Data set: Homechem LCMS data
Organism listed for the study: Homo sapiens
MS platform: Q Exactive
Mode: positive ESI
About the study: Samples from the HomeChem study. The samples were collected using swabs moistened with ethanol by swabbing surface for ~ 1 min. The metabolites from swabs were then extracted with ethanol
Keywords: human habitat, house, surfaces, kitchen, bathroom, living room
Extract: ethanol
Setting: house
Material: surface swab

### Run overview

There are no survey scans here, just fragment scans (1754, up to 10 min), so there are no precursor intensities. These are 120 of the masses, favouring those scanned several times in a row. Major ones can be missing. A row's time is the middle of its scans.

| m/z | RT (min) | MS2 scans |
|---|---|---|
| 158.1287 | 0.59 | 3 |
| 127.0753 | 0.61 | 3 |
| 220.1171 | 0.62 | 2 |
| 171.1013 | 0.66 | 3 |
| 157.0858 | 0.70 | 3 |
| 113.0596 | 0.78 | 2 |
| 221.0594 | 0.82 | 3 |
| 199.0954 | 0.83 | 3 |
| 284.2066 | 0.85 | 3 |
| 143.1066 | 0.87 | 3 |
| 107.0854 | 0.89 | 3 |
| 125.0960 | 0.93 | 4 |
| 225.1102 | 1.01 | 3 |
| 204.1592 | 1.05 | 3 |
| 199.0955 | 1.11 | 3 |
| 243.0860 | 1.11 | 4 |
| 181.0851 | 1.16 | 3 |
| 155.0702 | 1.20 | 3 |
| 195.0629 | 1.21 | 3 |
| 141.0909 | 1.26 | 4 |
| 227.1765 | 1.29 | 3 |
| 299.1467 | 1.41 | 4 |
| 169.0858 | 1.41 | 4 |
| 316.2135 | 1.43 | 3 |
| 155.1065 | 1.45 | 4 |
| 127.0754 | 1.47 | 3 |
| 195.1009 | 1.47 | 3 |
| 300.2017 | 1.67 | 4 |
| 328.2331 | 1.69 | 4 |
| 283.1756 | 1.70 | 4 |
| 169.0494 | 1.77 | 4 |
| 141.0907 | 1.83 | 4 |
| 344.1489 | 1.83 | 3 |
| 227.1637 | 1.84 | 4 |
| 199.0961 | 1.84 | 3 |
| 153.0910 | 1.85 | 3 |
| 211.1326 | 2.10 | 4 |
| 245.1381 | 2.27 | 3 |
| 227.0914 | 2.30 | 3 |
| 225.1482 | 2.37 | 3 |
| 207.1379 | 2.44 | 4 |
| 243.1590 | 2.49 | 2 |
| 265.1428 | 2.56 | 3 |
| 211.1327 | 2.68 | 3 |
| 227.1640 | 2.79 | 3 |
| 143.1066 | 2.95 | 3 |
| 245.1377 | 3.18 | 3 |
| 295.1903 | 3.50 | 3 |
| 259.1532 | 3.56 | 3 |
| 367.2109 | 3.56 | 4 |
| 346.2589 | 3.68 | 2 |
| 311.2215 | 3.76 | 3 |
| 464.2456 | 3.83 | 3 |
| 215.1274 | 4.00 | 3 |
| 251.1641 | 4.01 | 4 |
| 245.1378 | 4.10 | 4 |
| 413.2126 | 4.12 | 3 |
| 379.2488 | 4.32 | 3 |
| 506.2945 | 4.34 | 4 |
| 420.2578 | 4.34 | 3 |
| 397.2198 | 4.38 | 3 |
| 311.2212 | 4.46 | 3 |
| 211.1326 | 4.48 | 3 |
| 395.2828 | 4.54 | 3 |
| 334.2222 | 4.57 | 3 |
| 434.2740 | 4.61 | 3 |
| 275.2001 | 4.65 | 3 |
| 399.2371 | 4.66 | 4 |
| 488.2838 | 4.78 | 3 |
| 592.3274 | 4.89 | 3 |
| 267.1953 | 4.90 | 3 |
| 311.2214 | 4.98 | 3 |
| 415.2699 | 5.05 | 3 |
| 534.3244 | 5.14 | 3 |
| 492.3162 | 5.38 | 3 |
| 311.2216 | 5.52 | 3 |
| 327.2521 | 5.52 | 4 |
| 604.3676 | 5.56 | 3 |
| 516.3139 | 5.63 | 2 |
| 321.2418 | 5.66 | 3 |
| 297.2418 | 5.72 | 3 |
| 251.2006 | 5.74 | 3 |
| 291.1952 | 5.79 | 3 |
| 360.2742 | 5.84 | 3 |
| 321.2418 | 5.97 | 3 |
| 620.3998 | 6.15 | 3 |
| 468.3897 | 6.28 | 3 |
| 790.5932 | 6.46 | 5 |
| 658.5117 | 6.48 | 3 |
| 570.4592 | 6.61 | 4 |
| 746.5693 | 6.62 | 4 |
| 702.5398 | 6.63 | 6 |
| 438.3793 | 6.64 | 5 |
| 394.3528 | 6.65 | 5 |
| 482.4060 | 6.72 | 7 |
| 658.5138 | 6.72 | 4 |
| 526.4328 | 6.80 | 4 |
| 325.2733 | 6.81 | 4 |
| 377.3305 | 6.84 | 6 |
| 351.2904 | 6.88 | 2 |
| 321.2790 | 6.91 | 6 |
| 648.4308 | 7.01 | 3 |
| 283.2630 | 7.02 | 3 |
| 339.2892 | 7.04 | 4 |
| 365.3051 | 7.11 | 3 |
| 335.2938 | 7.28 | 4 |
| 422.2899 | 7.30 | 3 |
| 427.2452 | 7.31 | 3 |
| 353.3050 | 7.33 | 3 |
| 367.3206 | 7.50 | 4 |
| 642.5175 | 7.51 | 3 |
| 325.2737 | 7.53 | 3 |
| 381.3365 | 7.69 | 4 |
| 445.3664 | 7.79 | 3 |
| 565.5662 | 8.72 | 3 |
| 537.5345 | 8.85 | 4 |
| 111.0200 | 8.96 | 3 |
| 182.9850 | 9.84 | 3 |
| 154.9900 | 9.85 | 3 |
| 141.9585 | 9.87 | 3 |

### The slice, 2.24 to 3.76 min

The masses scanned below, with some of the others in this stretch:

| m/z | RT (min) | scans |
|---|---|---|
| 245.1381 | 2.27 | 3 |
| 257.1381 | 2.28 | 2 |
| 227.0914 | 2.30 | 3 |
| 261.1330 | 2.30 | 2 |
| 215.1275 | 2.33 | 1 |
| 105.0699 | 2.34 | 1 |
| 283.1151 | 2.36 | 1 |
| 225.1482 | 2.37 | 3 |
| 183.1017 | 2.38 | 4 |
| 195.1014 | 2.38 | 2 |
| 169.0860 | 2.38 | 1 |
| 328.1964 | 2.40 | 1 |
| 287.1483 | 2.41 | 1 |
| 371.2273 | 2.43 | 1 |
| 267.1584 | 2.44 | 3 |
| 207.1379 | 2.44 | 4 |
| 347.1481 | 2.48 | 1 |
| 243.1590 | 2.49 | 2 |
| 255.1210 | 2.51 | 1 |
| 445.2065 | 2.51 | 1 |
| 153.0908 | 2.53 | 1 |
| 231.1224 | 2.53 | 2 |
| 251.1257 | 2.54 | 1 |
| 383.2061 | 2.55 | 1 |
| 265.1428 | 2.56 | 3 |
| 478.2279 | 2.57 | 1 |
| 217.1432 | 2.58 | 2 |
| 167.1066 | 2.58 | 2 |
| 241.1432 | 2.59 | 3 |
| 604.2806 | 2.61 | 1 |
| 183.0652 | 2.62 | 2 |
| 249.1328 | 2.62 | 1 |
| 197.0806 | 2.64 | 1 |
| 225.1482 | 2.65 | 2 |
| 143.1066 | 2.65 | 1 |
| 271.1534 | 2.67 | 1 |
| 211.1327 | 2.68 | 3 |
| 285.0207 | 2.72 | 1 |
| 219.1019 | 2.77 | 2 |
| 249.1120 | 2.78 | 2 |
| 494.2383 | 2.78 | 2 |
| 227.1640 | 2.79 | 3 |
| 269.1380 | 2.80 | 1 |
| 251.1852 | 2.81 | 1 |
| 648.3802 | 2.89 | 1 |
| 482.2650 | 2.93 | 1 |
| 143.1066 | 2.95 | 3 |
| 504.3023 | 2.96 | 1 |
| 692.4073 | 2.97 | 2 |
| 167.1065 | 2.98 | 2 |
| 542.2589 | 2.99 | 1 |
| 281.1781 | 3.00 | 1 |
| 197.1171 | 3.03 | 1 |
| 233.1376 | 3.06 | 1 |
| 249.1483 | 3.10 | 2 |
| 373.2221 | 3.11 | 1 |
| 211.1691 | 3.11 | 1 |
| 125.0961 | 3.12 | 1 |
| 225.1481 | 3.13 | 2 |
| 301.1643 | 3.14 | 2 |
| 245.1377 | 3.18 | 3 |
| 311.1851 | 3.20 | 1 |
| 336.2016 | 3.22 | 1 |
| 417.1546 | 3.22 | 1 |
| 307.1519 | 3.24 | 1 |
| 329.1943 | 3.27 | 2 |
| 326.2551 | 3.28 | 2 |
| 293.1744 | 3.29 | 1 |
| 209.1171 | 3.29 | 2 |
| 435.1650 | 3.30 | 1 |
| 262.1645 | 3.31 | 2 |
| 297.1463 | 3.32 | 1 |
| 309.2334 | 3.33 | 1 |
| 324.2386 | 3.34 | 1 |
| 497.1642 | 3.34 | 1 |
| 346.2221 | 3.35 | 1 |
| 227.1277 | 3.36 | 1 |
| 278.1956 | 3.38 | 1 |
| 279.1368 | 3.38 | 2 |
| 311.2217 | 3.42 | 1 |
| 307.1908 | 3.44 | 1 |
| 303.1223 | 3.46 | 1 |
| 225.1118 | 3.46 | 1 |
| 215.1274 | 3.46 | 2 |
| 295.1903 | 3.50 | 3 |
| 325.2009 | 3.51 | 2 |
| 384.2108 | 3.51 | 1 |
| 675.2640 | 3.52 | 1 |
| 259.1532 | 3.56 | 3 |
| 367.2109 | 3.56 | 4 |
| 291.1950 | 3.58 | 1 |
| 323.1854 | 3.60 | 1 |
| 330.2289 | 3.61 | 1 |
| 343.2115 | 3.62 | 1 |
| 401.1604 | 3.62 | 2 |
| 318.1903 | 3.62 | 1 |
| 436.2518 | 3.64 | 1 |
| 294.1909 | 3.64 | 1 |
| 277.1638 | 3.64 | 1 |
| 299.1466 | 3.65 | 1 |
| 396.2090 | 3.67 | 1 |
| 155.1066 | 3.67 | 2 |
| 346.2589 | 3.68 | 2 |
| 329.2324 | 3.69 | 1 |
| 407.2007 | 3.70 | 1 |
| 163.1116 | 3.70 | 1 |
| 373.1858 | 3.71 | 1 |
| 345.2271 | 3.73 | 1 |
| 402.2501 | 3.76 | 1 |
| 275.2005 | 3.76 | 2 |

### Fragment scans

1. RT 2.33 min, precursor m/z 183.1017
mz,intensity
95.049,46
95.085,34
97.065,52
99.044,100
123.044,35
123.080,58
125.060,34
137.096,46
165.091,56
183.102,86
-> The ion is C10H15O3+.
Peak formulas, by exact mass:
183.102 precursor
165.091 C10H13O2+ loss of H2O
137.096 C9H13O+ loss of CH2O2
125.060 C7H9O2+ loss of C3H6O
123.044 C7H7O2+ loss of C3H8O
99.044 C5H7O2+ loss of C5H8O
97.065 C6H9O+ loss of C4H6O2
95.085 C7H11+ loss of C3H4O3
95.049 C6H7O+ loss of C4H8O2

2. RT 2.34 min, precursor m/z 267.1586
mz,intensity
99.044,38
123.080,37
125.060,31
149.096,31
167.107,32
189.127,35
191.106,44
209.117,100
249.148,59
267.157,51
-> The ion is C15H23O4+.
Peak formulas, by exact mass:
267.157 precursor
249.148 C15H21O3+ loss of H2O
209.117 C12H17O3+ loss of C3H6O
191.106 C12H15O2+ loss of C3H8O2
189.127 C13H17O+ loss of C2H6O3
167.107 C10H15O2+ loss of C5H8O2
149.096 C10H13O+ loss of C5H10O3
125.060 C7H9O2+ loss of C8H14O2
99.044 C5H7O2+ loss of C10H16O2

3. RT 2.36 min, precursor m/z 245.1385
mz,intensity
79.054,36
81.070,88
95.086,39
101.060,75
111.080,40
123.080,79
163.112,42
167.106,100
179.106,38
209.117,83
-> The ion is C12H21O5+. This ion alone may not settle the call.
Peak formulas, by exact mass:
209.117 C12H17O3+ loss of 2 H2O
179.106 C11H15O2+
167.106 C10H15O2+ loss of C2H6O3
163.112 C11H15O+
111.080 C7H11O+ loss of C5H10O4
101.060 C5H9O2+ loss of C7H12O3
95.086 C7H11+ loss of C5H10O5
81.070 C6H9+ loss of C6H12O5
79.054 C6H7+ loss of C6H14O5

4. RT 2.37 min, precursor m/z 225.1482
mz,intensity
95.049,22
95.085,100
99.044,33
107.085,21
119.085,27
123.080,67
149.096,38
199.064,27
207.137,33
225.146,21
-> The ion is C13H21O3+.
Peak formulas, by exact mass:
225.146 precursor
207.137 C13H19O2+ loss of H2O
149.096 C10H13O+ loss of C3H8O2
119.085 C9H11+ loss of C4H10O3
107.085 C8H11+ loss of C5H10O3
99.044 C5H7O2+ loss of C8H14O
95.085 C7H11+ loss of C6H10O3
95.049 C6H7O+ loss of C7H14O2

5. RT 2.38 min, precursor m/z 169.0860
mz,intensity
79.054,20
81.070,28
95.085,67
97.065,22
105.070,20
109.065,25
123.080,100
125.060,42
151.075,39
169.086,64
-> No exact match. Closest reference: Terrein, CCCC1CC(=O)C(=O)C1=O ([M+H]+ 155.0703), shifted by +14.0157 (+CH2). So [M+H]+ of C9H12O3. The formula is firmer than the structure.
Peak formulas, by exact mass:
169.086 precursor
151.075 C9H11O2+ loss of H2O
125.060 C7H9O2+ loss of C2H4O
109.065 C7H9O+ loss of C2H4O2
105.070 C8H9+ loss of CH2O2 + H2O
97.065 C6H9O+ loss of C3H4O2
95.085 C7H11+ loss of C2H2O3
81.070 C6H9+ loss of C3H4O3
79.054 C6H7+ loss of C3H6O3

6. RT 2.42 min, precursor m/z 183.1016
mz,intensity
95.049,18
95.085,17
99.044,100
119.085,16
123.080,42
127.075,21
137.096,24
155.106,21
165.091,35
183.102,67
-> The ion is C10H15O3+.
Peak formulas, by exact mass:
183.102 precursor
165.091 C10H13O2+ loss of H2O
155.106 C9H15O2+ loss of CO
137.096 C9H13O+ loss of CH2O2
127.075 C7H11O2+ loss of C3H4O
119.085 C9H11+ loss of CH2O2 + H2O
99.044 C5H7O2+ loss of C5H8O
95.085 C7H11+ loss of C3H4O3
95.049 C6H7O+ loss of C4H8O2

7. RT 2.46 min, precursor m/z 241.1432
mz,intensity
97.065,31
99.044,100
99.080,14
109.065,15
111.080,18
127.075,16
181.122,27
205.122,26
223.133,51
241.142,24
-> The ion is C13H21O4+.
Peak formulas, by exact mass:
241.142 precursor
223.133 C13H19O3+ loss of H2O
205.122 C13H17O2+ loss of 2 H2O
181.122 C11H17O2+ loss of C2H4O2
127.075 C7H11O2+ loss of C6H10O2
111.080 C7H11O+ loss of C6H10O3
109.065 C7H9O+ loss of C6H12O3
99.080 C6H11O+ loss of C7H10O3
99.044 C5H7O2+ loss of C8H14O2
97.065 C6H9O+ loss of C7H12O3
Chance of each structure for C13H20O4 [M+H]+:
tridecane-2,5,8,11-tetrone, CCC(=O)CCC(=O)CCC(=O)CCC(C)=O: 0.10
tridecane-2,5,8,12-tetrone, CC(=O)CCCC(=O)CCC(=O)CCC(C)=O: 0.06
tridecane-2,5,9,12-tetrone, CC(=O)CCC(=O)CCCC(=O)CCC(C)=O: 0.06
not listed: 0.78

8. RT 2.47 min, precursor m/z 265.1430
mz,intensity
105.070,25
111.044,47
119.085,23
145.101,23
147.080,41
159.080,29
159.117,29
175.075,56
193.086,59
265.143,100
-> The ion is C15H21O4+.
Peak formulas, by exact mass:
265.143 precursor
193.086 C11H13O3+ loss of C4H8O
175.075 C11H11O2+ loss of C4H10O2
159.117 C12H15+ loss of C3H6O4
159.080 C11H11O+ loss of C4H10O3
147.080 C10H11O+ loss of C5H10O3
145.101 C11H13+ loss of C4H8O4
119.085 C9H11+ loss of C6H10O4
111.044 C6H7O2+ loss of C9H14O2
105.070 C8H9+ loss of C7H12O4

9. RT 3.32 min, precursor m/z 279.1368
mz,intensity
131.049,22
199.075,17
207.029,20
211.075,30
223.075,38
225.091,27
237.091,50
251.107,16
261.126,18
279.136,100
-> C19H19O2+; most likely C19H18O2 as [M+H]+. No structure assigned.
Peak formulas, by exact mass:
279.136 precursor
261.126 C19H17O+ loss of H2O
251.107 C17H15O2+ loss of C2H4
237.091 C16H13O2+ loss of C3H6
225.091 C15H13O2+ loss of C4H6
223.075 C15H11O2+ loss of C4H8
211.075 C14H11O2+ loss of C5H8
199.075 C13H11O2+ loss of C6H8
131.049 C9H7O+ loss of C10H12O
Chance of each structure for C19H18O2 [M+H]+:
Oc1ccc2cc1-c1cc(ccc1O)CCC=CC=CC2: 0.20
Oc1ccc2cc1Oc1ccc(cc1)CCC=CC=CC2: 0.08
not listed: 0.72

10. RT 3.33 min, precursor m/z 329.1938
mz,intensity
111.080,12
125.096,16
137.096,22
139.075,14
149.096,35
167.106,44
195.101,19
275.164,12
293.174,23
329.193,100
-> Small ions: 149.096 C10H13O+, 137.096 C9H13O+, 111.080 C7H11O+.

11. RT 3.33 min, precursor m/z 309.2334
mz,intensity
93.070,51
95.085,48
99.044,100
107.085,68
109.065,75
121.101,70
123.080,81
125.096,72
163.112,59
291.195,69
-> Small ions: 109.065 C7H9O+, 107.085 C8H11+, 99.044 C5H7O2+, 95.085 C7H11+, 93.070 C7H9+.

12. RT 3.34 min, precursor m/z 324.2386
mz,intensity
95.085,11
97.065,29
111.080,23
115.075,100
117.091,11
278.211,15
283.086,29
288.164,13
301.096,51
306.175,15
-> C15H34NO6+; most likely C15H30O6 as [M+NH4]+. No structure assigned. This scan alone may not settle the call.
Peak formulas, by exact mass:
117.091 C6H13O2+
115.075 C6H11O2+
111.080 C7H11O+
97.065 C6H9O+
95.085 C7H11+

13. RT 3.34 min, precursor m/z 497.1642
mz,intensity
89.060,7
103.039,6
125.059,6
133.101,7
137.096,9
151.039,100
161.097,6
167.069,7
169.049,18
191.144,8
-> Tentatively COc1cc(C(=O)OCC2OC(Oc3cc(OC)c(OC)c(OC)c3)C(O)C(O)C2O)ccc1O or a related isomer (C23H28O12, [M+H]+). Class: Tannins.
Peak formulas, by exact mass:
191.144 C13H19O+
169.049 C8H9O4+
167.069 C9H11O3+
161.097 C11H13O+
151.039 C8H7O3+
137.096 C9H13O+
125.059 C7H9O2+
103.039 C4H7O3+
89.060 C4H9O2+

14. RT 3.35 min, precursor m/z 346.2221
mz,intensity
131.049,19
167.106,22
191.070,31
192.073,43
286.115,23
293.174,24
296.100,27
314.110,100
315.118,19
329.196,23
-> C17H32NO6+; most likely C17H28O6 as [M+NH4]+. No structure assigned. Some main peaks are unassigned, so the spectrum may be mixed.

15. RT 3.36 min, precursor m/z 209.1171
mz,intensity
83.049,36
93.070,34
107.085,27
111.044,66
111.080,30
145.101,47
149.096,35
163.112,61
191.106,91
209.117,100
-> The ion is C12H17O3+.
Peak formulas, by exact mass:
209.117 precursor
191.106 C12H15O2+ loss of H2O
163.112 C11H15O+ loss of CH2O2
149.096 C10H13O+ loss of C2H4O2
145.101 C11H13+ loss of CH2O2 + H2O
111.080 C7H11O+ loss of C5H6O2
111.044 C6H7O2+ loss of C6H10O
107.085 C8H11+ loss of C4H6O3
93.070 C7H9+ loss of C5H8O3
83.049 C5H7O+ loss of C7H10O2

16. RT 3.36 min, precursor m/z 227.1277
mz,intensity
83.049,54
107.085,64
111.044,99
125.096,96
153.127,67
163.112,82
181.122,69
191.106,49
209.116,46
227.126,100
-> The ion is C12H19O4+.
Peak formulas, by exact mass:
227.126 precursor
209.116 C12H17O3+ loss of H2O
191.106 C12H15O2+ loss of 2 H2O
181.122 C11H17O2+ loss of CH2O2
163.112 C11H15O+ loss of CH2O2 + H2O
153.127 C10H17O+ loss of C2H2O3
111.044 C6H7O2+ loss of C6H12O2
107.085 C8H11+ loss of C4H8O4
83.049 C5H7O+ loss of C7H12O3

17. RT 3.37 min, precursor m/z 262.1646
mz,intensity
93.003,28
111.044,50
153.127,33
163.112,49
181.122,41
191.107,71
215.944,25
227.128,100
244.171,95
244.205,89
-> The ion is C12H24NO5+.
Peak formulas, by exact mass:
227.128 C12H19O4+ loss of H2O + NH3
191.107 C12H15O2+
181.122 C11H17O2+
163.112 C11H15O+
153.127 C10H17O+ loss of C2H7NO4
111.044 C6H7O2+

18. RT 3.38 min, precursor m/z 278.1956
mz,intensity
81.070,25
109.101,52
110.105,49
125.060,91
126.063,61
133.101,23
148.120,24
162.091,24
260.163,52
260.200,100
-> Ion formula probably C13H28NO5+. This scan alone may not settle the call.

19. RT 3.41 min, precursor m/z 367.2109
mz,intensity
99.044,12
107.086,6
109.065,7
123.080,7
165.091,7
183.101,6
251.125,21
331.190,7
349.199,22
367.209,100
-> Ion formula probably C18H32NaO6+.
Peak formulas, by exact mass:
367.209 precursor
349.199 C18H30NaO5+ loss of H2O
251.125 C12H20NaO4+ loss of C6H12O2
183.101 C10H15O3+ loss of C8H17NaO3
165.091 C10H13O2+
109.065 C7H9O+
107.086 C8H11+
99.044 C5H7O2+

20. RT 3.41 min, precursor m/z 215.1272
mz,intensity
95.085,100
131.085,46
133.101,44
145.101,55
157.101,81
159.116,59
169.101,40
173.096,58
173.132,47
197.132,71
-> Ion formula probably C11H19O4+. This scan alone may not settle the call.

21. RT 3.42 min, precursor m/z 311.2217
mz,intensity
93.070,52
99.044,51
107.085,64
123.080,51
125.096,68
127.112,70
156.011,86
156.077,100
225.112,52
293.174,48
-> The ion is C18H31O4+.
Peak formulas, by exact mass:
225.112 C12H17O4+ loss of C6H14
127.112 C8H15O+ loss of C10H16O3
107.085 C8H11+
99.044 C5H7O2+
93.070 C7H9+

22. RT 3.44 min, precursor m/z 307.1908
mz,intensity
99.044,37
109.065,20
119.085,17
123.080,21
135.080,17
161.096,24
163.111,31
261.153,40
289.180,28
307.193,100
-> Mass differences fit H2O to 289.180. Small ions: 119.085 C9H11+, 109.065 C7H9O+, 99.044 C5H7O2+.

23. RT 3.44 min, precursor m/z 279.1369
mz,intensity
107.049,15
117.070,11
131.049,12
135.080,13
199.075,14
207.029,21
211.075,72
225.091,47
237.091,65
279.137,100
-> C19H19O2+; most likely C19H18O2 as [M+H]+. No structure assigned.
Peak formulas, by exact mass:
279.137 precursor
237.091 C16H13O2+ loss of C3H6
225.091 C15H13O2+ loss of C4H6
211.075 C14H11O2+ loss of C5H8
199.075 C13H11O2+ loss of C6H8
131.049 C9H7O+ loss of C10H12O
117.070 C9H9+ loss of C10H10O2
107.049 C7H7O+ loss of C12H12O
Chance of each structure:
Oc1ccc2cc1Oc1ccc(cc1)CCC=CC=CC2 as [M+H]+: 0.26
Oc1ccc2cc1Oc1ccc(cc1)CCC=CC(O)CC2 as [M+H-H2O]+: 0.04
not listed: 0.70

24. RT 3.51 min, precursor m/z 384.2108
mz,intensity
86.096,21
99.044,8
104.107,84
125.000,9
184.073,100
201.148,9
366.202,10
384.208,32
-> Ranked ion formulas (unconfirmed): C18H30N3O6+ 0.22. Small ions: 104.107 C5H14NO+, 99.044 C5H7O2+, 86.096 C5H12N+. Commonly read as 104.107 (choline), though other structures fit.

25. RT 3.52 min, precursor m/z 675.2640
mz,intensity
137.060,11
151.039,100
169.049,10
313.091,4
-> Tentatively COc1cc(CC(CO)C(CO)Cc2ccc(OC3OC(COC(=O)c4ccc(O)c(OC)c4)C(O)C(O)C3O)c(OC)c2)ccc1O or a related isomer (C34H42O14, [M+H]+). Class: Lignan glycosides.
Peak formulas, by exact mass:
313.091 C14H17O8+
169.049 C8H9O4+
151.039 C8H7O3+
137.060 C8H9O2+
Chance of each structure for C34H42O14 [M+H]+:
COc1cc(CC(CO)C(CO)Cc2ccc(OC3OC(COC(=O)c4ccc(O)c(OC)c4)C(O)C(O)C3O)c(OC)c2)ccc1O: 0.41
not listed: 0.59

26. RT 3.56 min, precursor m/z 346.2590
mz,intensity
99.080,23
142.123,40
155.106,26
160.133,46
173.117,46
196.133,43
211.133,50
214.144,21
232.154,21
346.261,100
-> Ranked ion formulas (unconfirmed): C18H36NO5+ 0.86. The first would be C18H35NO5 as [M+H]+. If C18H36NO5+: assigned ions: 232.154 C11H22NO4+, 214.144 C11H20NO3+, 173.117 C9H17O3+, 160.133 C8H18NO2+, 155.106 C9H15O2+, 142.123 C8H16NO+, 99.080 C6H11O+.

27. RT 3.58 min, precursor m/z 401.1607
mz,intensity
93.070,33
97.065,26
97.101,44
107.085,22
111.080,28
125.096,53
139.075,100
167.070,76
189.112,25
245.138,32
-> The ion is C22H25O7+.
Peak formulas, by exact mass:
189.112 C9H17O4+
167.070 C9H11O3+
139.075 C8H11O2+
111.080 C7H11O+
107.085 C8H11+
97.101 C7H13+
97.065 C6H9O+
93.070 C7H9+
Chance of each structure:
syringaresinol, COc1cc(C2OCC3C(c4cc(OC)c(O)c(OC)c4)OCC23)cc(OC)c1O as [M+H-H2O]+: 0.22
C=C1C(=C)C(c2cc(OC)c(O)c(OC)c2)OC1c1cc(OC)c(O)c(OC)c1 as [M+H]+: 0.08
not listed: 0.70

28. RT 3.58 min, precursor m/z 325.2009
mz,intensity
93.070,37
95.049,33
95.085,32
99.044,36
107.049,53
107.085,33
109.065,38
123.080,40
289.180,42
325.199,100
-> The ion is C18H29O5+. This scan alone may not settle the call.
Peak formulas, by exact mass:
325.199 precursor
289.180 C18H25O3+ loss of 2 H2O
109.065 C7H9O+
107.085 C8H11+
107.049 C7H7O+
99.044 C5H7O2+
95.085 C7H11+
95.049 C6H7O+
93.070 C7H9+

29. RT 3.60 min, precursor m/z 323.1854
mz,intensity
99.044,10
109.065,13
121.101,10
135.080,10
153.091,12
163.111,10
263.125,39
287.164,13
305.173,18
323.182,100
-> Mass differences fit 2 H2O to 287.164. Small ions: 109.065 C7H9O+, 99.044 C5H7O2+.

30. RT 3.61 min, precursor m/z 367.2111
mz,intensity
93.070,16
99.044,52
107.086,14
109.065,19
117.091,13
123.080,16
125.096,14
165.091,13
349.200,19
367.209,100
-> Ion formula probably C20H31O6+. This scan alone may not settle the call.
Peak formulas, by exact mass:
367.209 precursor
349.200 C20H29O5+ loss of H2O
165.091 C10H13O2+
117.091 C6H13O2+
109.065 C7H9O+
107.086 C8H11+
99.044 C5H7O2+
93.070 C7H9+

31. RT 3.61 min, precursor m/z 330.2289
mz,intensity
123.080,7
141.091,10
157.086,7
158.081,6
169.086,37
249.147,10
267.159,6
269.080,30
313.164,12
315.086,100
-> Ion formula probably C17H32NO5+. This scan alone may not settle the call. Some main peaks are unassigned, so the spectrum may be mixed.

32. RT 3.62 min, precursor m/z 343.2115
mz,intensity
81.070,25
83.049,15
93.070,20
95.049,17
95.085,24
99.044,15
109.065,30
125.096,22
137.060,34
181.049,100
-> Ion formula probably C18H31O6+. This ion alone may not settle the call.
Peak formulas, by exact mass:
181.049 C9H9O4+
137.060 C8H9O2+
109.065 C7H9O+
99.044 C5H7O2+
95.085 C7H11+
95.049 C6H7O+
93.070 C7H9+
83.049 C5H7O+
81.070 C6H9+

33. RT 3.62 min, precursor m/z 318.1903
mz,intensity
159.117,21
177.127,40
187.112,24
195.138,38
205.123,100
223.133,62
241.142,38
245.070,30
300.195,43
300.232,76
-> Ion formula probably C15H28NO6+.
Peak formulas, by exact mass:
241.142 C13H21O4+ loss of C2H7NO2
223.133 C13H19O3+
205.123 C13H17O2+
195.138 C12H19O2+ loss of C3H9NO4
187.112 C13H15O+
177.127 C12H17O+
159.117 C12H15+

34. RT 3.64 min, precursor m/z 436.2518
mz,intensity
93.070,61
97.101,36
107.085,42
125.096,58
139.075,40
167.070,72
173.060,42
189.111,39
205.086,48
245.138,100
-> Ion formula probably C20H38NO9+.
Peak formulas, by exact mass:
245.138 C12H21O5+ loss of C8H17NO4
205.086 C12H13O3+
189.111 C9H17O4+
173.060 C11H9O2+
167.070 C9H11O3+
139.075 C8H11O2+
107.085 C8H11+
97.101 C7H13+
93.070 C7H9+

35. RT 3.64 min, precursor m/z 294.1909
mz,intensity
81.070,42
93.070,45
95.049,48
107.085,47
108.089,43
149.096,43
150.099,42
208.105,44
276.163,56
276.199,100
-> Ion formula probably C13H28NO6+. This scan alone may not settle the call.

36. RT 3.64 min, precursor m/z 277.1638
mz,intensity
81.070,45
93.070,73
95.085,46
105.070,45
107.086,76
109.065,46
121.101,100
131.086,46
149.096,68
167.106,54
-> Ion formula probably C13H25O6+. This ion alone may not settle the call.
Peak formulas, by exact mass:
167.106 C10H15O2+
149.096 C10H13O+
131.086 C10H11+
109.065 C7H9O+
107.086 C8H11+
105.070 C8H9+
95.085 C7H11+ loss of C6H14O6
93.070 C7H9+
81.070 C6H9+ loss of C7H16O6

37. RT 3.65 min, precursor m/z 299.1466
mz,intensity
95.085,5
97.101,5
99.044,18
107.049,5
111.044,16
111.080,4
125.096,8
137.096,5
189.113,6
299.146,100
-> Ranked ion formulas (unconfirmed): C13H24NaO6+ 0.11. Small ions: 137.096 C9H13O+, 107.049 C7H7O+, 99.044 C5H7O2+, 97.101 C7H13+, 95.085 C7H11+.

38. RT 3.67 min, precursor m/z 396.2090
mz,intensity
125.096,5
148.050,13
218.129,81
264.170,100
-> Ranked ion formulas (unconfirmed): C23H27FN3O2+ 0.29.

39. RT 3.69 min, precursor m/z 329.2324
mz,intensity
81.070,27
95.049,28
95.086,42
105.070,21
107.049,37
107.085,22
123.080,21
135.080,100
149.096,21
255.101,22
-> Ion formula probably C18H33O5+.
Peak formulas, by exact mass:
149.096 C10H13O+
107.085 C8H11+
107.049 C7H7O+
105.070 C8H9+
95.086 C7H11+
95.049 C6H7O+
81.070 C6H9+

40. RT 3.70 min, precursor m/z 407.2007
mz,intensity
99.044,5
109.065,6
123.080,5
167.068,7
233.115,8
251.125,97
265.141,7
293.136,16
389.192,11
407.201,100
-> Ion formula probably C16H28N6NaO5+. The call may need more than this one scan.
Peak formulas, by exact mass:
407.201 precursor
389.192 C16H26N6NaO4+ loss of H2O
109.065 C7H9O+
99.044 C5H7O2+

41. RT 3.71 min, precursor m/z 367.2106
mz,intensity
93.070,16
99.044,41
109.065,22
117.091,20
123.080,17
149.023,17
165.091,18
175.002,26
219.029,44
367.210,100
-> Ion formula probably C20H31O6+. This scan alone may not settle the call.
Peak formulas, by exact mass:
367.210 precursor
165.091 C10H13O2+
149.023 C8H5O3+
117.091 C6H13O2+
109.065 C7H9O+
99.044 C5H7O2+
93.070 C7H9+

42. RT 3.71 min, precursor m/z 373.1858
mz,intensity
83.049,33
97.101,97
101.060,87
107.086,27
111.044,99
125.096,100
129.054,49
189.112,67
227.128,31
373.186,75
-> Ion formula probably C18H29O8+. This ion alone may not settle the call.
Peak formulas, by exact mass:
373.186 precursor
227.128 C12H19O4+ loss of C6H10O4
189.112 C9H17O4+ loss of C9H12O4
129.054 C6H9O3+
111.044 C6H7O2+
107.086 C8H11+
101.060 C5H9O2+
97.101 C7H13+
83.049 C5H7O+

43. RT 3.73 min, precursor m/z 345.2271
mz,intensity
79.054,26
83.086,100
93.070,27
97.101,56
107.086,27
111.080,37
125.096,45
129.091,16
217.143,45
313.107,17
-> Ion formula probably C18H33O6+.
Peak formulas, by exact mass:
217.143 C11H21O4+ loss of C7H12O2
129.091 C7H13O2+
111.080 C7H11O+
107.086 C8H11+
97.101 C7H13+
93.070 C7H9+
83.086 C6H11+
79.054 C6H7+

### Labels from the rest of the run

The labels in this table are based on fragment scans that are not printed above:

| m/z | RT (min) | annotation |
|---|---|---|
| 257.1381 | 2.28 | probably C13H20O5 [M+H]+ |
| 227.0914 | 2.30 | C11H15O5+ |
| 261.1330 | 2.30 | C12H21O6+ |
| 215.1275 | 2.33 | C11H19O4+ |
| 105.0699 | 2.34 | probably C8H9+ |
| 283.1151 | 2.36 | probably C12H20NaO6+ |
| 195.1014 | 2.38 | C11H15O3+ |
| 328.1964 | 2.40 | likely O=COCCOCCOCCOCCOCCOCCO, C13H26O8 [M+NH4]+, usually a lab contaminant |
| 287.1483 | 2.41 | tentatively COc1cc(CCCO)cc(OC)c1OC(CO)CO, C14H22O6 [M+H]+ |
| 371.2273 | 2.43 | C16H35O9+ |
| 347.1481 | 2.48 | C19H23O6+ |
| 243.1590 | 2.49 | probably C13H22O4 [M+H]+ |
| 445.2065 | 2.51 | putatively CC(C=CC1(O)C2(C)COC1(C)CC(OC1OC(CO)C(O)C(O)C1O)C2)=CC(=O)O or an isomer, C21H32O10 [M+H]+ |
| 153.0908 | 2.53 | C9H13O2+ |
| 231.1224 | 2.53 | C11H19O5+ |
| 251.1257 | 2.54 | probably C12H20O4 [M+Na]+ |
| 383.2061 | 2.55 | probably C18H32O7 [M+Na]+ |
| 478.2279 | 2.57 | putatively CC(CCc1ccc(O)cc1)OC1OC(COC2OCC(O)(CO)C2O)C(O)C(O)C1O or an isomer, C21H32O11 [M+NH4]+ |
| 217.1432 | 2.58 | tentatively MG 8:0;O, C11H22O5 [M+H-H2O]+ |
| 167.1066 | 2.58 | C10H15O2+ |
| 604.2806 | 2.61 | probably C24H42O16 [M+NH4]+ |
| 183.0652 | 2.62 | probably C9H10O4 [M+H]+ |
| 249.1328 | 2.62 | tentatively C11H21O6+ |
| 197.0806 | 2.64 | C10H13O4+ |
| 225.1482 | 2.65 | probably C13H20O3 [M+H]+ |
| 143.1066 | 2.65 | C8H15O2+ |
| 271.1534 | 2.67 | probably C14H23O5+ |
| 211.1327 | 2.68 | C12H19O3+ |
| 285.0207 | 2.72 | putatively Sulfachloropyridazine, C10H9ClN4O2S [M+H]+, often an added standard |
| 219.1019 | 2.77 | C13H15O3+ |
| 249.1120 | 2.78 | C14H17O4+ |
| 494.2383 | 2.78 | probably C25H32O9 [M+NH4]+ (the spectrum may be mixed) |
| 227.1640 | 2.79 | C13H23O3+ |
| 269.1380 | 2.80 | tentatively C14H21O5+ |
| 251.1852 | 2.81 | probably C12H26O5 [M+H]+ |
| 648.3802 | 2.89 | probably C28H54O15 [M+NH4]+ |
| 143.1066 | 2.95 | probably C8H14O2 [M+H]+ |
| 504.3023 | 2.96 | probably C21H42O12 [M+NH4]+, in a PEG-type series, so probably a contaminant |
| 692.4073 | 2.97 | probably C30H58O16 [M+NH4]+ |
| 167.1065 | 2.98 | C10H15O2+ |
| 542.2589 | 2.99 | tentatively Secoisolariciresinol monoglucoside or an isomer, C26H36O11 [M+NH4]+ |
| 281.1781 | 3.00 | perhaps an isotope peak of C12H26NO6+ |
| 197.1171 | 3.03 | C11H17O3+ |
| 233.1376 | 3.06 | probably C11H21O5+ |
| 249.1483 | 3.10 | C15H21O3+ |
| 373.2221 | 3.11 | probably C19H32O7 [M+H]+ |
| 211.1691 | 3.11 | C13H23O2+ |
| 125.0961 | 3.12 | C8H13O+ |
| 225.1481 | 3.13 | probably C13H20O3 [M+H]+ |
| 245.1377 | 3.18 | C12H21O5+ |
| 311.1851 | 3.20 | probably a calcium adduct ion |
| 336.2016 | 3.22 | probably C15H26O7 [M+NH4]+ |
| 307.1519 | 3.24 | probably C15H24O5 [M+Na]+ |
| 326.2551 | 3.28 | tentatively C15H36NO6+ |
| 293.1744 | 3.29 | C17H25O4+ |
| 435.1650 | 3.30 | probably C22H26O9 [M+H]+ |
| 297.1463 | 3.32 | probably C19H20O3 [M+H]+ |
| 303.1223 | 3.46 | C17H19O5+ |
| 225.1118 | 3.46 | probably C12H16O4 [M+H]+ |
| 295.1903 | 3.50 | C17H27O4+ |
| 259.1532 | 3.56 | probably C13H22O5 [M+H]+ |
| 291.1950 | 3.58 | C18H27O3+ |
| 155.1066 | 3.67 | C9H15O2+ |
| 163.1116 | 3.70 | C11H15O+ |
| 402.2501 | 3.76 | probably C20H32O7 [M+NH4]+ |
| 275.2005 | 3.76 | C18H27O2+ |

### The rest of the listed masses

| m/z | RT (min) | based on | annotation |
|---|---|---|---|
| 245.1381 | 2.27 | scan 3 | probably C12H21O5+ |
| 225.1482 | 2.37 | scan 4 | C13H21O3+ |
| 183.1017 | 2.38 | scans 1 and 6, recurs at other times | C10H15O3+ (perhaps background, or a peak's tail) |
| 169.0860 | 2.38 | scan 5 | probably C9H12O3 [M+H]+ |
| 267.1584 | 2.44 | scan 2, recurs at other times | C15H23O4+ (perhaps background, or a peak's tail) |
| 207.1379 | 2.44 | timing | probably [M+H-2H2O]+ of the molecule that gives 243.1590 (C13H22O4) |
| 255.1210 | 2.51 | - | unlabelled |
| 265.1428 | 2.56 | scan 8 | C15H21O4+ |
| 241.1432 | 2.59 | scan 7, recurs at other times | C13H21O4+ (perhaps background, or a peak's tail) |
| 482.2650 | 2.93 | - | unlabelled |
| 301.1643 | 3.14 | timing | probably [M+H-H2O]+ of the molecule that gives 336.2016 (C15H26O7) |
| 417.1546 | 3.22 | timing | probably [M+H-H2O]+ of the molecule that gives 435.1650 (C22H26O9) |
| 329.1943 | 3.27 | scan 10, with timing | probably [M+Na]+ of the molecule that gives 324.2386 (C15H30O6) |
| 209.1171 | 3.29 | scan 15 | C12H17O3+ |
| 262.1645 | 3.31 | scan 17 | C12H24NO5+ |
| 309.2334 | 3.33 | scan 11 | unlabelled |
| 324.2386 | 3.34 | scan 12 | probably C15H30O6 [M+NH4]+ |
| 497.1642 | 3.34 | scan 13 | tentatively COc1cc(C(=O)OCC2OC(Oc3cc(OC)c(OC)c(OC)c3)C(O)C(O)C2O)ccc1O or an isomer, C23H28O12 [M+H]+ |
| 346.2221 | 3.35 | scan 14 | probably C17H28O6 [M+NH4]+ (the spectrum may be mixed) |
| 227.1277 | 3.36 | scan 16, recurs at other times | C12H19O4+ (perhaps background, or a peak's tail) |
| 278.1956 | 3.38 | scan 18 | tentatively C13H28NO5+ |
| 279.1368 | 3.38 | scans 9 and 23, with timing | probably [M+H-H2O]+ of the molecule that gives 297.1463 (C19H20O3) |
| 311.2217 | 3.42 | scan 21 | C18H31O4+ |
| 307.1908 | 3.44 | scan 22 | unlabelled |
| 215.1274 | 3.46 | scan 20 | tentatively C11H19O4+ |
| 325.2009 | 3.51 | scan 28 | probably C18H29O5+ |
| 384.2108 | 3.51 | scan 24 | unlabelled |
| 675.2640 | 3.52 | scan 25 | tentatively COc1cc(CC(CO)C(CO)Cc2ccc(OC3OC(COC(=O)c4ccc(O)c(OC)c4)C(O)C(O)C3O)c(OC)c2)ccc1O or an isomer, C34H42O14 [M+H]+ |
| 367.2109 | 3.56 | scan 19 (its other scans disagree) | tentatively C18H32NaO6+ |
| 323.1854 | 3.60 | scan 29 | unlabelled |
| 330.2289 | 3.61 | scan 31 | tentatively C17H32NO5+ (the spectrum may be mixed) |
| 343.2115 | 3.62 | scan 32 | tentatively C18H31O6+ |
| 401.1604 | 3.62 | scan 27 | C22H25O7+ |
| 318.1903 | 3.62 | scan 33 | tentatively C15H28NO6+ |
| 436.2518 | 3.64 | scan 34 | tentatively C20H38NO9+ |
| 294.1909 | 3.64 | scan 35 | tentatively C13H28NO6+ |
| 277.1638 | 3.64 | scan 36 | tentatively C13H25O6+ |
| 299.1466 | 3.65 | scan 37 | unlabelled |
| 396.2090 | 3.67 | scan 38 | unlabelled |
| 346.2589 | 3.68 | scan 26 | unlabelled |
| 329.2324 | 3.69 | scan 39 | tentatively C18H33O5+ |
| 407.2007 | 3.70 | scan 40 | tentatively C16H28N6NaO5+ |
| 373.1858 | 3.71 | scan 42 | tentatively C18H29O8+ |
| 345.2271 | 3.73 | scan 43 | tentatively C18H33O6+ |

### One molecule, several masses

- At 2.49 min, 2 masses probably come from one molecule, C13H22O4: 243.1590 [M+H]+ and 207.1379 [M+H-2H2O]+.
- At 3.22 min, 2 masses probably come from one molecule, C15H26O7: 336.2016 [M+NH4]+ and 301.1643 [M+H-H2O]+.
- At 3.30 min, 2 masses probably come from one molecule, C22H26O9: 435.1650 [M+H]+ and 417.1546 [M+H-H2O]+.
- At 3.32 min, 2 masses probably come from one molecule, C19H20O3: 297.1463 [M+H]+ and 279.1368 [M+H-H2O]+.
- At 3.34 min, 2 masses probably come from one molecule, C15H30O6: 324.2386 [M+NH4]+ and 329.1943 [M+Na]+.